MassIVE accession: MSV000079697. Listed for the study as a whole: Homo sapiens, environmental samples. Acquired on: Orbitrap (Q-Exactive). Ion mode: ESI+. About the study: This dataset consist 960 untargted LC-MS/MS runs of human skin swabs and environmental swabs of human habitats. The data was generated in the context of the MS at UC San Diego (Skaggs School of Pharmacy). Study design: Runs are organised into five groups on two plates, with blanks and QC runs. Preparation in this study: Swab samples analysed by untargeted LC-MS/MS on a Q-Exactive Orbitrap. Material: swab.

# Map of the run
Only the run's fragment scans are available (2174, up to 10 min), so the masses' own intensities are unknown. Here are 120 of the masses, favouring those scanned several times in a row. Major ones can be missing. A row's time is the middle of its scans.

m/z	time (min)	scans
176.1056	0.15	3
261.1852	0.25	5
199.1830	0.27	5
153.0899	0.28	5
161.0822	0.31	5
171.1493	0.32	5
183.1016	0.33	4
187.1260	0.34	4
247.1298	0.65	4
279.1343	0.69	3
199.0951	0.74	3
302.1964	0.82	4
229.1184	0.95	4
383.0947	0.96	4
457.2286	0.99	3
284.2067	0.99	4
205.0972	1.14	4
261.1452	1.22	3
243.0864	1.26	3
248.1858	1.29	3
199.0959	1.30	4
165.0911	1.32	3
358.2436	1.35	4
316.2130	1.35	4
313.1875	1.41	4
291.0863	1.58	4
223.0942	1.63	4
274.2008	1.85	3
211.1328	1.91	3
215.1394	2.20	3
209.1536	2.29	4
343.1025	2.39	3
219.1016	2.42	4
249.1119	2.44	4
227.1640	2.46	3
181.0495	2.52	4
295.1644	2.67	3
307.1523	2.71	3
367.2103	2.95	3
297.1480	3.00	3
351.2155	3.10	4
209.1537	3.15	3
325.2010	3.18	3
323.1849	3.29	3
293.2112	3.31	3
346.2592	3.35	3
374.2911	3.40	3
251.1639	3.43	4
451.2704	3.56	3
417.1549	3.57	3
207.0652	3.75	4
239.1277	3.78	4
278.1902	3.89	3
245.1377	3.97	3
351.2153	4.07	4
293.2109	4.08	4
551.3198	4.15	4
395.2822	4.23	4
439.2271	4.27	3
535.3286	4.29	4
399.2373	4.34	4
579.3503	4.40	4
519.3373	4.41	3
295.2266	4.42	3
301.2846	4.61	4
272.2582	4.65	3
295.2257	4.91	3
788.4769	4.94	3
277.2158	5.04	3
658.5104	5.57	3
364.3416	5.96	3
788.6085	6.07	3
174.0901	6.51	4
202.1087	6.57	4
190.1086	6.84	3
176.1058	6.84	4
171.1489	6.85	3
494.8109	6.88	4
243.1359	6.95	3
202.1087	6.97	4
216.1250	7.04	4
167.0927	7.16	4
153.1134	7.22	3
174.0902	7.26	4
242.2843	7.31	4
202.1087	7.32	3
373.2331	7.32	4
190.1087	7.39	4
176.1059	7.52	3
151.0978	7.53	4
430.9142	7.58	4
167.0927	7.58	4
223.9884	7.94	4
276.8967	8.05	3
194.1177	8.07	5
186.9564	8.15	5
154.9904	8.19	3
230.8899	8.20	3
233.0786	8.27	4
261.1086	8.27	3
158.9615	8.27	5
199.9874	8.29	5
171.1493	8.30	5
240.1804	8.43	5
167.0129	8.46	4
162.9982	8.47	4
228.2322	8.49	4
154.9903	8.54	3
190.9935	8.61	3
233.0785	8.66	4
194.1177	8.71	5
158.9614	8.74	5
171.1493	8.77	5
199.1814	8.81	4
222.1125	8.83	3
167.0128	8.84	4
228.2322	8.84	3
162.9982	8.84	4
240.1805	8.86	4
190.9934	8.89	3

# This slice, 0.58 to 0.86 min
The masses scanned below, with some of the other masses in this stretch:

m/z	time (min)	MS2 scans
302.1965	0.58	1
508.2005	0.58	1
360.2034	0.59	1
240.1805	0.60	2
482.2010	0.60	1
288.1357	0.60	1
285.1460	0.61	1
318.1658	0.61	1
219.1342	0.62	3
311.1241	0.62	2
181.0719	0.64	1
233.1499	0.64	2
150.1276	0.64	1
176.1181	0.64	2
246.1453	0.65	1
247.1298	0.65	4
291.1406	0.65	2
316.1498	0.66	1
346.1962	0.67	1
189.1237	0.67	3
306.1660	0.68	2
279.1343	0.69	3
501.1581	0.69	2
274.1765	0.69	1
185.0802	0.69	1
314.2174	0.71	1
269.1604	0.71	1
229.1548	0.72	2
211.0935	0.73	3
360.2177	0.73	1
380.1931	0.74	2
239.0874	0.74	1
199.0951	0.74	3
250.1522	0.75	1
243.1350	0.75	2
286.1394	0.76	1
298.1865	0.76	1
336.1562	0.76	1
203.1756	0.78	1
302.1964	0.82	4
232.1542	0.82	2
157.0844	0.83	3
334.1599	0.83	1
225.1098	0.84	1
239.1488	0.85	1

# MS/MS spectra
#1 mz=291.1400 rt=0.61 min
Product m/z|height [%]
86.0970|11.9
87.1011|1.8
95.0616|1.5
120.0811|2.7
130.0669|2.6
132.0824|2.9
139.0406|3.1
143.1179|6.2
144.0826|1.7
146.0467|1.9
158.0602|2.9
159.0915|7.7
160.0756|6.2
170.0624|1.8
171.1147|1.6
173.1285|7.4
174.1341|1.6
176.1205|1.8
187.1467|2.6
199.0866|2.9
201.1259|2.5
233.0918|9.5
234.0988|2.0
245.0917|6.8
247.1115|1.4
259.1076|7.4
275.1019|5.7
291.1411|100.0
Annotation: By mass alone: 86.0970 C5H12N+. Possible markers: 86.0970 (leucine or isoleucine immonium).

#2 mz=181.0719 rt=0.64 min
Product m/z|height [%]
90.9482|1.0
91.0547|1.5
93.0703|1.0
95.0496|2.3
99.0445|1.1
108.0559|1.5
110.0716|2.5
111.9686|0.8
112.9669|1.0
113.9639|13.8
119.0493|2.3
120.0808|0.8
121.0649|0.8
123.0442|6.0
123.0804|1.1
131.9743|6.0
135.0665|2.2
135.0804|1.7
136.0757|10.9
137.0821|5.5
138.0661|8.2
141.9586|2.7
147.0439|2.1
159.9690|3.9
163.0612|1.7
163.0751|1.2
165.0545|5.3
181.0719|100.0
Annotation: Ion formula probably C7H9N4O2+.

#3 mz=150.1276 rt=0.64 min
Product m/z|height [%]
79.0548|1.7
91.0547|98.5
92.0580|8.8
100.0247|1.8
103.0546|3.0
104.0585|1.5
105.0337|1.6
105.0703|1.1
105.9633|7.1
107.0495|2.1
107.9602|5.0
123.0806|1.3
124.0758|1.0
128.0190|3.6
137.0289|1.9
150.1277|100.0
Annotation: The ion is C10H16N+. A better scan would help confirm this. Estimated probability 0.98.
Peak formulas, by exact mass: 91.0547 C7H7+ loss of C3H9N; 150.1277 C10H16N+ (precursor)

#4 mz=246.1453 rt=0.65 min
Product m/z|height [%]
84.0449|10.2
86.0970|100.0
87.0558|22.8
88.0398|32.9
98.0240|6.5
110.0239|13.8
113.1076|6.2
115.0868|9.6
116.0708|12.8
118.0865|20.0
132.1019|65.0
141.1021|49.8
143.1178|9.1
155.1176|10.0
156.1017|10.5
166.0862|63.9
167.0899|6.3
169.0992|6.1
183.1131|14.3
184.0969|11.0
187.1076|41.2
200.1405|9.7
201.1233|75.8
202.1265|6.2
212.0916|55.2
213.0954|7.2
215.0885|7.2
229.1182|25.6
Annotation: C10H20N3O4+; most likely C10H19N3O4 as [M+H]+. No structure assigned. Estimated probability 0.97. Class: Carboxylic acids and derivatives.
Peak formulas, by exact mass: 84.0449 C4H6NO+ loss of C6H14N2O3; 86.0970 C5H12N+ loss of C5H8N2O4; 87.0558 C3H7N2O+ loss of C7H13NO3; 88.0398 C3H6NO2+ loss of C7H14N2O2; 98.0240 C4H4NO2+ loss of C6H16N2O2; 110.0239 C5H4NO2+; 113.1076 C6H13N2+ loss of C4H7NO4; 115.0868 C5H11N2O+ loss of C5H9NO3; 116.0708 C5H10NO2+ loss of C5H10N2O2; 118.0865 C5H12NO2+ loss of C5H8N2O2; 132.1019 C6H14NO2+ loss of C4H6N2O2; 141.1021 C7H13N2O+ loss of C3H7NO3; 143.1178 C7H15N2O+ loss of C3H5NO3; 155.1176 C8H15N2O+ loss of C2H5NO3; 156.1017 C8H14NO2+ loss of C2H6N2O2; 166.0862 C9H12NO2+; 183.1131 C9H15N2O2+ loss of CH5NO2; 184.0969 C9H14NO3+ loss of CH6N2O; 187.1076 C8H15N2O3+ loss of C2H5NO; 201.1233 C9H17N2O3+ loss of CH3NO; 229.1182 C10H17N2O4+ loss of NH3
Ranked candidates for C10H19N3O4 [M+H]+: 0.12 Asn-Leu, CC(C)CC(NC(=O)C(N)CC(N)=O)C(=O)O; 0.04 Asparaginyl-Isoleucine, CCC(C)C(NC(=O)C(N)CC(N)=O)C(=O)O; 0.84 other

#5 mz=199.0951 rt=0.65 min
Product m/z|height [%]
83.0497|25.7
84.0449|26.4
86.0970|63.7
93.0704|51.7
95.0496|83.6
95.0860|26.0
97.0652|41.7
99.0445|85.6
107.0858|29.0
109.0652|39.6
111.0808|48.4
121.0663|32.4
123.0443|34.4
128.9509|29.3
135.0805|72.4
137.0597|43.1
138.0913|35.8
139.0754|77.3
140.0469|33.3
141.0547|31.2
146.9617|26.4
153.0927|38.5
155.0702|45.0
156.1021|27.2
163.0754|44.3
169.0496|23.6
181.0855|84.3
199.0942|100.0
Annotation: Neutral losses: H2O to 181.0855. By mass alone: 155.0702 C8H11O3+, 141.0547 C7H9O3+, 138.0913 C8H12NO+, 135.0805 C9H11O+, 123.0443 C7H7O2+, 111.0808 C7H11O+, 109.0652 C7H9O+, 107.0858 C8H11+, 99.0445 C5H7O2+, 97.0652 C6H9O+, 95.0860 C7H11+, 95.0496 C6H7O+, 93.0704 C7H9+, 83.0497 C5H7O+.

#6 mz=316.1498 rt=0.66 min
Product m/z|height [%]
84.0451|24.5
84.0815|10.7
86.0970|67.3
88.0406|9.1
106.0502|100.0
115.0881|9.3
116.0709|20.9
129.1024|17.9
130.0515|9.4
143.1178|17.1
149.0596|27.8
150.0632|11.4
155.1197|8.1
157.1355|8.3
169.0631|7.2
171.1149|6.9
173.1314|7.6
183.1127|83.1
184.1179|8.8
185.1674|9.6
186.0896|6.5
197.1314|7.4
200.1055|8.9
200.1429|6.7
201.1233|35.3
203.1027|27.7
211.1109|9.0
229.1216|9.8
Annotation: The ion is C13H22N3O6+. Estimated probability 0.93.
Peak formulas, by exact mass: 84.0451 C4H6NO+; 84.0815 C5H10N+; 86.0970 C5H12N+; 106.0502 C3H8NO3+; 116.0709 C5H10NO2+; 129.1024 C6H13N2O+ loss of C7H9NO5; 143.1178 C7H15N2O+ loss of C6H7NO5; 149.0596 C9H9O2+ loss of C4H13N3O4; 183.1127 C9H15N2O2+ loss of C4H7NO4; 201.1233 C9H17N2O3+ loss of C4H5NO3; 203.1027 C8H15N2O4+ loss of C5H7NO2

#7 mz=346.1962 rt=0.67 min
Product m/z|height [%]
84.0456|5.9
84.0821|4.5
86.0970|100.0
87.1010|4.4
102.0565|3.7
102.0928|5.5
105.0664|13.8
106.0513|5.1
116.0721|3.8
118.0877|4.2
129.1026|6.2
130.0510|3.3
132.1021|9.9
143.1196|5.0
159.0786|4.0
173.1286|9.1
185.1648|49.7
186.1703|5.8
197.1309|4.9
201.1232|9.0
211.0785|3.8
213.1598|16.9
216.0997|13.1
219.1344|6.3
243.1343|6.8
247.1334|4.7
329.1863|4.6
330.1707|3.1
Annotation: C15H28N3O6+; most likely C15H27N3O6 as [M+H]+. No structure assigned. Estimated probability 0.93. Class: Polypeptides.
Peak formulas, by exact mass: 86.0970 C5H12N+; 105.0664 C3H9N2O2+; 129.1026 C6H13N2O+; 132.1021 C6H14NO2+; 173.1286 C8H17N2O2+ loss of C7H11NO4; 185.1648 C10H21N2O+ loss of C5H7NO5; 201.1232 C9H17N2O3+ loss of C6H11NO3; 213.1598 C11H21N2O2+ loss of C4H7NO4; 219.1344 C9H19N2O4+ loss of C6H9NO2; 243.1343 C11H19N2O4+ loss of C4H9NO2
Ranked candidates for C15H27N3O6 [M+H]+: 0.11 Val-Leu-Asp, CC(C)CC(NC(=O)C(N)C(C)C)C(=O)NC(CC(=O)O)C(=O)O; 0.05 Val-Ile-Asp, CCC(C)C(NC(=O)C(N)C(C)C)C(=O)NC(CC(=O)O)C(=O)O; 0.03 Leu-Val-Asp, CC(C)CC(N)C(=O)NC(C(=O)NC(CC(=O)O)C(=O)O)C(C)C; 0.81 other

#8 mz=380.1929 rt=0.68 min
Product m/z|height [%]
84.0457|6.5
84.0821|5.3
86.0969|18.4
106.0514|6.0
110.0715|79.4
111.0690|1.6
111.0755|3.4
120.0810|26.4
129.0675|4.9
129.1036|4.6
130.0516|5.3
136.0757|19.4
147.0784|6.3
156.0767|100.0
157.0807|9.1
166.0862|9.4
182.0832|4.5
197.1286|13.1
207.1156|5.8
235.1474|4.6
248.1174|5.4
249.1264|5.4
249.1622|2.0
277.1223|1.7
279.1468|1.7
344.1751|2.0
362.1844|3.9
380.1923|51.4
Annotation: Ion formula probably C17H26N5O5+. Estimated probability 0.61.
Peak formulas, by exact mass: 86.0969 C5H12N+; 110.0715 C5H8N3+; 120.0810 C8H10N+; 136.0757 C8H10NO+; 156.0767 C6H10N3O2+; 166.0862 C9H12NO2+; 197.1286 C10H17N2O2+ loss of C7H9N3O3; 248.1174 C16H14N3+; 380.1923 C17H26N5O5+ (precursor)
Ranked candidates for C17H25N5O5 [M+H]+: 0.12 CCC(C)C(NC(=O)C1CCC(=O)N1)C(=O)NC(Cc1cnc[nH]1)C(=O)O (in silico); 0.88 other

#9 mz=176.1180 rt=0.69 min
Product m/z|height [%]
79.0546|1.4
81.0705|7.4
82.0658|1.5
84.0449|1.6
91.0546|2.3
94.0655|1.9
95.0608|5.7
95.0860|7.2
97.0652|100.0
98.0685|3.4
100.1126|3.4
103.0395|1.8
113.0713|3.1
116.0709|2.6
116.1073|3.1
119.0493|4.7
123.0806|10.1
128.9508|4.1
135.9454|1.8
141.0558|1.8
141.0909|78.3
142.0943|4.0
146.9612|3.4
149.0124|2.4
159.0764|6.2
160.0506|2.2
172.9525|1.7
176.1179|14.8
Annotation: Ion formula probably C10H14N3+. A better scan would help confirm this. Some main peaks are unassigned, so the spectrum may be mixed.

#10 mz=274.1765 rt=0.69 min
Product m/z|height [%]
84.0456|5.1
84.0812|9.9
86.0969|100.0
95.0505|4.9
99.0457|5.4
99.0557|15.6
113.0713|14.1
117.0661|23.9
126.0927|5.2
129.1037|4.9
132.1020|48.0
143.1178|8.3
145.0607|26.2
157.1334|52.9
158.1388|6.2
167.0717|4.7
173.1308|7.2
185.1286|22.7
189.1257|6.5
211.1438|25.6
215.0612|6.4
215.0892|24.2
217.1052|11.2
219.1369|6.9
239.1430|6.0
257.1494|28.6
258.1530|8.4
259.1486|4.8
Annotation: C12H24N3O4+; most likely C12H23N3O4 as [M+H]+. No structure assigned. Estimated probability 0.91.
Peak formulas, by exact mass: 84.0812 C5H10N+ loss of C7H14N2O4; 86.0969 C5H12N+ loss of C7H12N2O4; 99.0557 C4H7N2O+ loss of C8H17NO3; 113.0713 C5H9N2O+ loss of C7H15NO3; 117.0661 C4H9N2O2+ loss of C8H15NO2; 132.1020 C6H14NO2+ loss of C6H10N2O2; 143.1178 C7H15N2O+ loss of C5H9NO3; 145.0607 C5H9N2O3+ loss of C7H15NO; 157.1334 C8H17N2O+ loss of C4H7NO3; 185.1286 C9H17N2O2+ loss of C3H7NO2; 211.1438 C11H19N2O2+ loss of CH5NO2; 257.1494 C12H21N2O4+ loss of NH3
Ranked candidates for C12H23N3O4 [M+H]+: 0.21 Ala-Ala-Ile, CCC(C)C(NC(=O)C(C)NC(=O)C(C)N)C(=O)O; 0.17 Ala-Ile-Ala, CCC(C)C(NC(=O)C(C)N)C(=O)NC(C)C(=O)O; 0.06 Ile-Ala-Ala, CCC(C)C(N)C(=O)NC(C)C(=O)NC(C)C(=O)O; 0.56 other

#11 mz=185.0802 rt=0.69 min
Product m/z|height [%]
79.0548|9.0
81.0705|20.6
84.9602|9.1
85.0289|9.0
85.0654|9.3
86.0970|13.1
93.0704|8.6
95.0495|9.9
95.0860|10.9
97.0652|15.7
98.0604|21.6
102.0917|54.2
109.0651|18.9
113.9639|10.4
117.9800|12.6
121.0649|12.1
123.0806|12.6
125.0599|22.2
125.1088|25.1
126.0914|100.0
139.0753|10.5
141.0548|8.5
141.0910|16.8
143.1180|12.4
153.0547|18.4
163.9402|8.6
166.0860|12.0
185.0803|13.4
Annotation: Neutral losses: CH4O to 153.0547, CO2 to 141.0910, C2H4O2 to 125.0599, CH2O2 + H2O to 121.0649. By mass alone: 153.0547 C8H9O3+, 141.0910 C8H13O2+, 141.0548 C7H9O3+, 125.0599 C7H9O2+, 121.0649 C8H9O+, 109.0651 C7H9O+, 97.0652 C6H9O+, 95.0860 C7H11+, 95.0495 C6H7O+, 93.0704 C7H9+, 85.0654 C5H9O+, 85.0289 C4H5O2+, 81.0705 C6H9+, 79.0548 C6H7+.

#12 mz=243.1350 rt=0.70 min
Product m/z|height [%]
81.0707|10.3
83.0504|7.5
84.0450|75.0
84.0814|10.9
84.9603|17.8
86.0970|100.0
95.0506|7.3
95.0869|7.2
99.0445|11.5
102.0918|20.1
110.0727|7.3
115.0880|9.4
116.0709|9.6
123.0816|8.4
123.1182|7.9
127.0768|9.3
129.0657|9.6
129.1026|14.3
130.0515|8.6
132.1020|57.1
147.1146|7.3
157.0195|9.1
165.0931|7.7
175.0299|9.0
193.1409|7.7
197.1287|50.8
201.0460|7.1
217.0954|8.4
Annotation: Neutral losses: CH2O2 to 197.1287. By mass alone: 132.1020 C6H14NO2+, 129.1026 C6H13N2O+, 129.0657 C5H9N2O2+, 116.0709 C5H10NO2+, 102.0918 C5H12NO+, 99.0445 C5H7O2+, 86.0970 C5H12N+, 84.0814 C5H10N+, 84.0450 C4H6NO+. Possible markers: 86.0970 (leucine or isoleucine immonium), 84.0450 (glutamate or glutamine fragment). Formula candidates: C11H19N2O4+ 0.45. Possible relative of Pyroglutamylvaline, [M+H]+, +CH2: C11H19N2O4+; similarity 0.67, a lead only.

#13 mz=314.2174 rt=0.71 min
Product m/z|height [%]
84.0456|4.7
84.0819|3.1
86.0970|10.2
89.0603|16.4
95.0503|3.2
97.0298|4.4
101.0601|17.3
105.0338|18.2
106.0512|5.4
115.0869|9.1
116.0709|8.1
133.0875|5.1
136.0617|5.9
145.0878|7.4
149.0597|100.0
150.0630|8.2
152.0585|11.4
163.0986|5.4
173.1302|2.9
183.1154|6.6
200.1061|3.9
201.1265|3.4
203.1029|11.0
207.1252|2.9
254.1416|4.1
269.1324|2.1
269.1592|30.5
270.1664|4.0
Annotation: Ion formula probably C13H32NO7+. Estimated probability 0.70.
Peak formulas, by exact mass: 89.0603 C4H9O2+; 101.0601 C5H9O2+; 105.0338 C7H5O+; 149.0597 C9H9O2+; 269.1592 C11H25O7+ loss of C2H7N

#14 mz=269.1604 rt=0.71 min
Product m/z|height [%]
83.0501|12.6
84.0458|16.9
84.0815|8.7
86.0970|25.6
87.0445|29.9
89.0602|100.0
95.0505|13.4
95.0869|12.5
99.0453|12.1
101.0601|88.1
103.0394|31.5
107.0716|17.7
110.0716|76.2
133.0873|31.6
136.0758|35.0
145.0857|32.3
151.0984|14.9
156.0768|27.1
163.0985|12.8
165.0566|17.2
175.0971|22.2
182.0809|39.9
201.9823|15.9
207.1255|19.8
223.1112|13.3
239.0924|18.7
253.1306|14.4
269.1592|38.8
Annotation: Formula candidates: C12H21N4O3+ 0.60. If right, neutral C12H20N4O3, [M+H]+. If C12H21N4O3+: fragments: 253.1306 C11H17N4O3+, 182.0809 C9H12NO3+, 175.0971 C9H11N4+, 163.0985 C8H11N4+, 156.0768 C6H10N3O2+, 151.0984 C7H11N4+, 145.0857 C7H13O3+, 136.0758 C8H10NO+, 110.0716 C5H8N3+, 103.0394 C4H7O3+, 101.0601 C5H9O2+, 87.0445 C4H7O2+, 86.0970 C5H12N+, 84.0815 C5H10N+, 83.0501 C5H7O+.

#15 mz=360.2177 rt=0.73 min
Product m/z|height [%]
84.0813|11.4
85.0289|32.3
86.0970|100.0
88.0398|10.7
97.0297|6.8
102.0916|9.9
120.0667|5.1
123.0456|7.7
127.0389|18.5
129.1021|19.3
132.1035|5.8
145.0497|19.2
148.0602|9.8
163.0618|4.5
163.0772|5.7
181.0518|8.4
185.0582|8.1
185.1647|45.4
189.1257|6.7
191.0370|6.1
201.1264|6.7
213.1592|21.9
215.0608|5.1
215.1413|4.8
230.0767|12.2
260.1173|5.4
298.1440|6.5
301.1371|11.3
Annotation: By mass alone: 145.0497 C6H9O4+, 129.1021 C6H13N2O+, 127.0389 C6H7O3+, 102.0916 C5H12NO+, 88.0398 C3H6NO2+, 86.0970 C5H12N+, 85.0289 C4H5O2+, 84.0813 C5H10N+. Possible markers: 86.0970 (leucine or isoleucine immonium).

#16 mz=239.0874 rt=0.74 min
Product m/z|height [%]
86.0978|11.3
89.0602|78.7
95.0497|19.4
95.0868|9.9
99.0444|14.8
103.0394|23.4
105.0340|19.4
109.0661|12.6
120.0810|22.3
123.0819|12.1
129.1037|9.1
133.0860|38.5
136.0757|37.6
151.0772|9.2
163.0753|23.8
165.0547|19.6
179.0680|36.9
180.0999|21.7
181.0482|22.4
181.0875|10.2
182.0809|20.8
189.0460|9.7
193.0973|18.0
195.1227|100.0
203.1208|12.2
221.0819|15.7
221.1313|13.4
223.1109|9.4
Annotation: By mass alone: 133.0860 C6H13O3+, 103.0394 C4H7O3+, 99.0444 C5H7O2+, 89.0602 C4H9O2+. Possible markers: 133.0860 (polyethylene glycol unit), 89.0602 (polyethylene glycol unit).

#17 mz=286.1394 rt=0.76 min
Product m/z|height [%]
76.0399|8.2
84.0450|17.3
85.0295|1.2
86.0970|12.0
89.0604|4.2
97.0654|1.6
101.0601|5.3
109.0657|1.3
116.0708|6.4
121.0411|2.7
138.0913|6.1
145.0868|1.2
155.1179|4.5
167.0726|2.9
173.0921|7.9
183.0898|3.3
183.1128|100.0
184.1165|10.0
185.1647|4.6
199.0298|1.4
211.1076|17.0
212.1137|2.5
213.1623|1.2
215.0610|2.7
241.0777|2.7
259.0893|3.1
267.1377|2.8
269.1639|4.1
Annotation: C12H20N3O5+; most likely C12H19N3O5 as [M+H]+. No structure assigned. Estimated probability 0.74.
Peak formulas, by exact mass: 76.0399 C2H6NO2+; 84.0450 C4H6NO+; 86.0970 C5H12N+; 89.0604 C4H9O2+ loss of C8H11N3O3; 101.0601 C5H9O2+ loss of C7H11N3O3; 116.0708 C5H10NO2+ loss of C7H10N2O3; 138.0913 C8H12NO+ loss of C4H8N2O4; 155.1179 C8H15N2O+ loss of C4H5NO4; 173.0921 C7H13N2O3+ loss of C5H7NO2; 183.1128 C9H15N2O2+ loss of C3H5NO3; 211.1076 C10H15N2O3+ loss of C2H5NO2
Ranked candidates for C12H21N3O6 [M+H-H2O]+: 0.10 Glu-Val-Gly, CC(C)C(NC(=O)C(N)CCC(=O)O)C(=O)NCC(=O)O; 0.90 other

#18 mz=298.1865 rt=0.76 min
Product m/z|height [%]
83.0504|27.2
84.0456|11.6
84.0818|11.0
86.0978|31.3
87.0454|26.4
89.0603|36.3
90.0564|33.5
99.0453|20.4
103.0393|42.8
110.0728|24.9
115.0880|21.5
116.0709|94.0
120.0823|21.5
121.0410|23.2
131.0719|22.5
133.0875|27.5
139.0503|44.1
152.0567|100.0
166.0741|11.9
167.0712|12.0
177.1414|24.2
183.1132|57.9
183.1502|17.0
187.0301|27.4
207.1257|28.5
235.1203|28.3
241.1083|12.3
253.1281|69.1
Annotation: The ion is C12H28NO7+. A better scan would help confirm this.

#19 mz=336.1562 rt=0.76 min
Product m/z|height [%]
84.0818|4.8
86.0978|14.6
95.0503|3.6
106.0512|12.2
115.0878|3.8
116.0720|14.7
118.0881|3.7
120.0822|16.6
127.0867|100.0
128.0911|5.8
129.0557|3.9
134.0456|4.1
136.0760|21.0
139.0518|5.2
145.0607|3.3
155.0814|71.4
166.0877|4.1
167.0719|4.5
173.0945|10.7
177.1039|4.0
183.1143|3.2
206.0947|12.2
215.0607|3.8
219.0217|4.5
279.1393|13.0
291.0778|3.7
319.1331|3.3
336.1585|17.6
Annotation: By mass alone: 155.0814 C7H11N2O2+, 136.0760 C8H10NO+, 127.0867 C6H11N2O+. Possible markers: 136.0760 (tyrosine immonium).

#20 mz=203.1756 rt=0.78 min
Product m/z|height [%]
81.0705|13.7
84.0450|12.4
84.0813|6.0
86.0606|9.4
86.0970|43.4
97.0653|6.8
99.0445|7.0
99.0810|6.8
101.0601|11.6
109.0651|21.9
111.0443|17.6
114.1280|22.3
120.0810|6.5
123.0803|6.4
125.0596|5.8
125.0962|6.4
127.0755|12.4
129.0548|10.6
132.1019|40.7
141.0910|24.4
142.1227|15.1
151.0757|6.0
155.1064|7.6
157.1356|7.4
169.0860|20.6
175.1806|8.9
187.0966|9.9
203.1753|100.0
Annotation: Ion formula probably C10H23N2O2+. Estimated probability 0.65.
Peak formulas, by exact mass: 81.0705 C6H9+; 84.0450 C4H6NO+; 84.0813 C5H10N+ loss of C5H13NO2; 86.0606 C4H8NO+ loss of C6H15NO; 86.0970 C5H12N+ loss of C5H11NO2; 97.0653 C6H9O+; 99.0445 C5H7O2+; 99.0810 C6H11O+ loss of C4H12N2O; 101.0601 C5H9O2+ loss of C5H14N2; 109.0651 C7H9O+; 111.0443 C6H7O2+; 114.1280 C7H16N+ loss of C3H7NO2; 125.0962 C8H13O+; 132.1019 C6H14NO2+ loss of C4H9N; 142.1227 C8H16NO+ loss of C2H7NO; 175.1806 C9H23N2O+ loss of CO; 203.1753 C10H23N2O2+ (precursor)

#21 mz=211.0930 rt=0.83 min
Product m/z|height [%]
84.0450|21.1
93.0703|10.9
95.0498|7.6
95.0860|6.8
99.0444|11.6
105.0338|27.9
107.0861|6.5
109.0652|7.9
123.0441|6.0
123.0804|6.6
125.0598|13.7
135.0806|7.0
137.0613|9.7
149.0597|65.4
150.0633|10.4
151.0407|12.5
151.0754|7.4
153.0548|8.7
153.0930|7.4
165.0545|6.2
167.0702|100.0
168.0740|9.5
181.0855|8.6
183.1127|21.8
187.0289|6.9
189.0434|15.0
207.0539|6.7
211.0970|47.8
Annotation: By mass alone: 99.0444 C5H7O2+, 95.0860 C7H11+.

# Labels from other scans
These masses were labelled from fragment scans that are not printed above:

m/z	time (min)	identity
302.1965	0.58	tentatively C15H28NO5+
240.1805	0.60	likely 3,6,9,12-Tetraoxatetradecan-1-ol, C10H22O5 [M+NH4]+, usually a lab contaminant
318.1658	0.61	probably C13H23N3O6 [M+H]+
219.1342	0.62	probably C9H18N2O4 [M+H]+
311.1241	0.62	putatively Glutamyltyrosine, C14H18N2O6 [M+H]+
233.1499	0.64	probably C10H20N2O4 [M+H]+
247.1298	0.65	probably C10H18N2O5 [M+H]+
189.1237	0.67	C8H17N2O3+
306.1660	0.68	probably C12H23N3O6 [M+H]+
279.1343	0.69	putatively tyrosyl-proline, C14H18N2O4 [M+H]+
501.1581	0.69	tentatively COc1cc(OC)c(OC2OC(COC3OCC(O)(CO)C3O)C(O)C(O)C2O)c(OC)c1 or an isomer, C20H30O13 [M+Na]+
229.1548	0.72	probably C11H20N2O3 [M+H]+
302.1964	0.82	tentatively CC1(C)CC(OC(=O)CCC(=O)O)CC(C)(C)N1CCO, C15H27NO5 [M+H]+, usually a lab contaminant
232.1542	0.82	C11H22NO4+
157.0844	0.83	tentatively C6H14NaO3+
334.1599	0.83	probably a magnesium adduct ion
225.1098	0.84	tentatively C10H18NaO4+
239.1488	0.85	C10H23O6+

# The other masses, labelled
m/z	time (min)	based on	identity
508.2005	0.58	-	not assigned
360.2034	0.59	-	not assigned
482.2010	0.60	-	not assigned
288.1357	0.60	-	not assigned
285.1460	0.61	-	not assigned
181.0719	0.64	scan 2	tentatively C7H9N4O2+
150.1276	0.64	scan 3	probably C10H16N+
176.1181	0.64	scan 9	tentatively C10H14N3+ (the spectrum may be mixed)
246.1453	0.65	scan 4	probably C10H19N3O4 [M+H]+
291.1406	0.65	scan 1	not assigned
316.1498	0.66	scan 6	C13H22N3O6+
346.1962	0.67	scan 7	probably C15H27N3O6 [M+H]+
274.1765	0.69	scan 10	probably C12H23N3O4 [M+H]+
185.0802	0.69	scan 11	not assigned
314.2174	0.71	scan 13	tentatively C13H32NO7+
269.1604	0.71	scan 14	not assigned
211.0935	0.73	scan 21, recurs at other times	not assigned (perhaps background, or a peak's tail)
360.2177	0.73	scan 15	not assigned
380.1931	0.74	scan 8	tentatively C17H26N5O5+
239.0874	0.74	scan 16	not assigned
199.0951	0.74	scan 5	not assigned
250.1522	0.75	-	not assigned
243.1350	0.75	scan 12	not assigned
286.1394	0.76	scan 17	probably C12H19N3O5 [M+H]+
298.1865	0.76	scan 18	probably C12H28NO7+
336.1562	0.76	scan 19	not assigned
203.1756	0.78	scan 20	tentatively C10H23N2O2+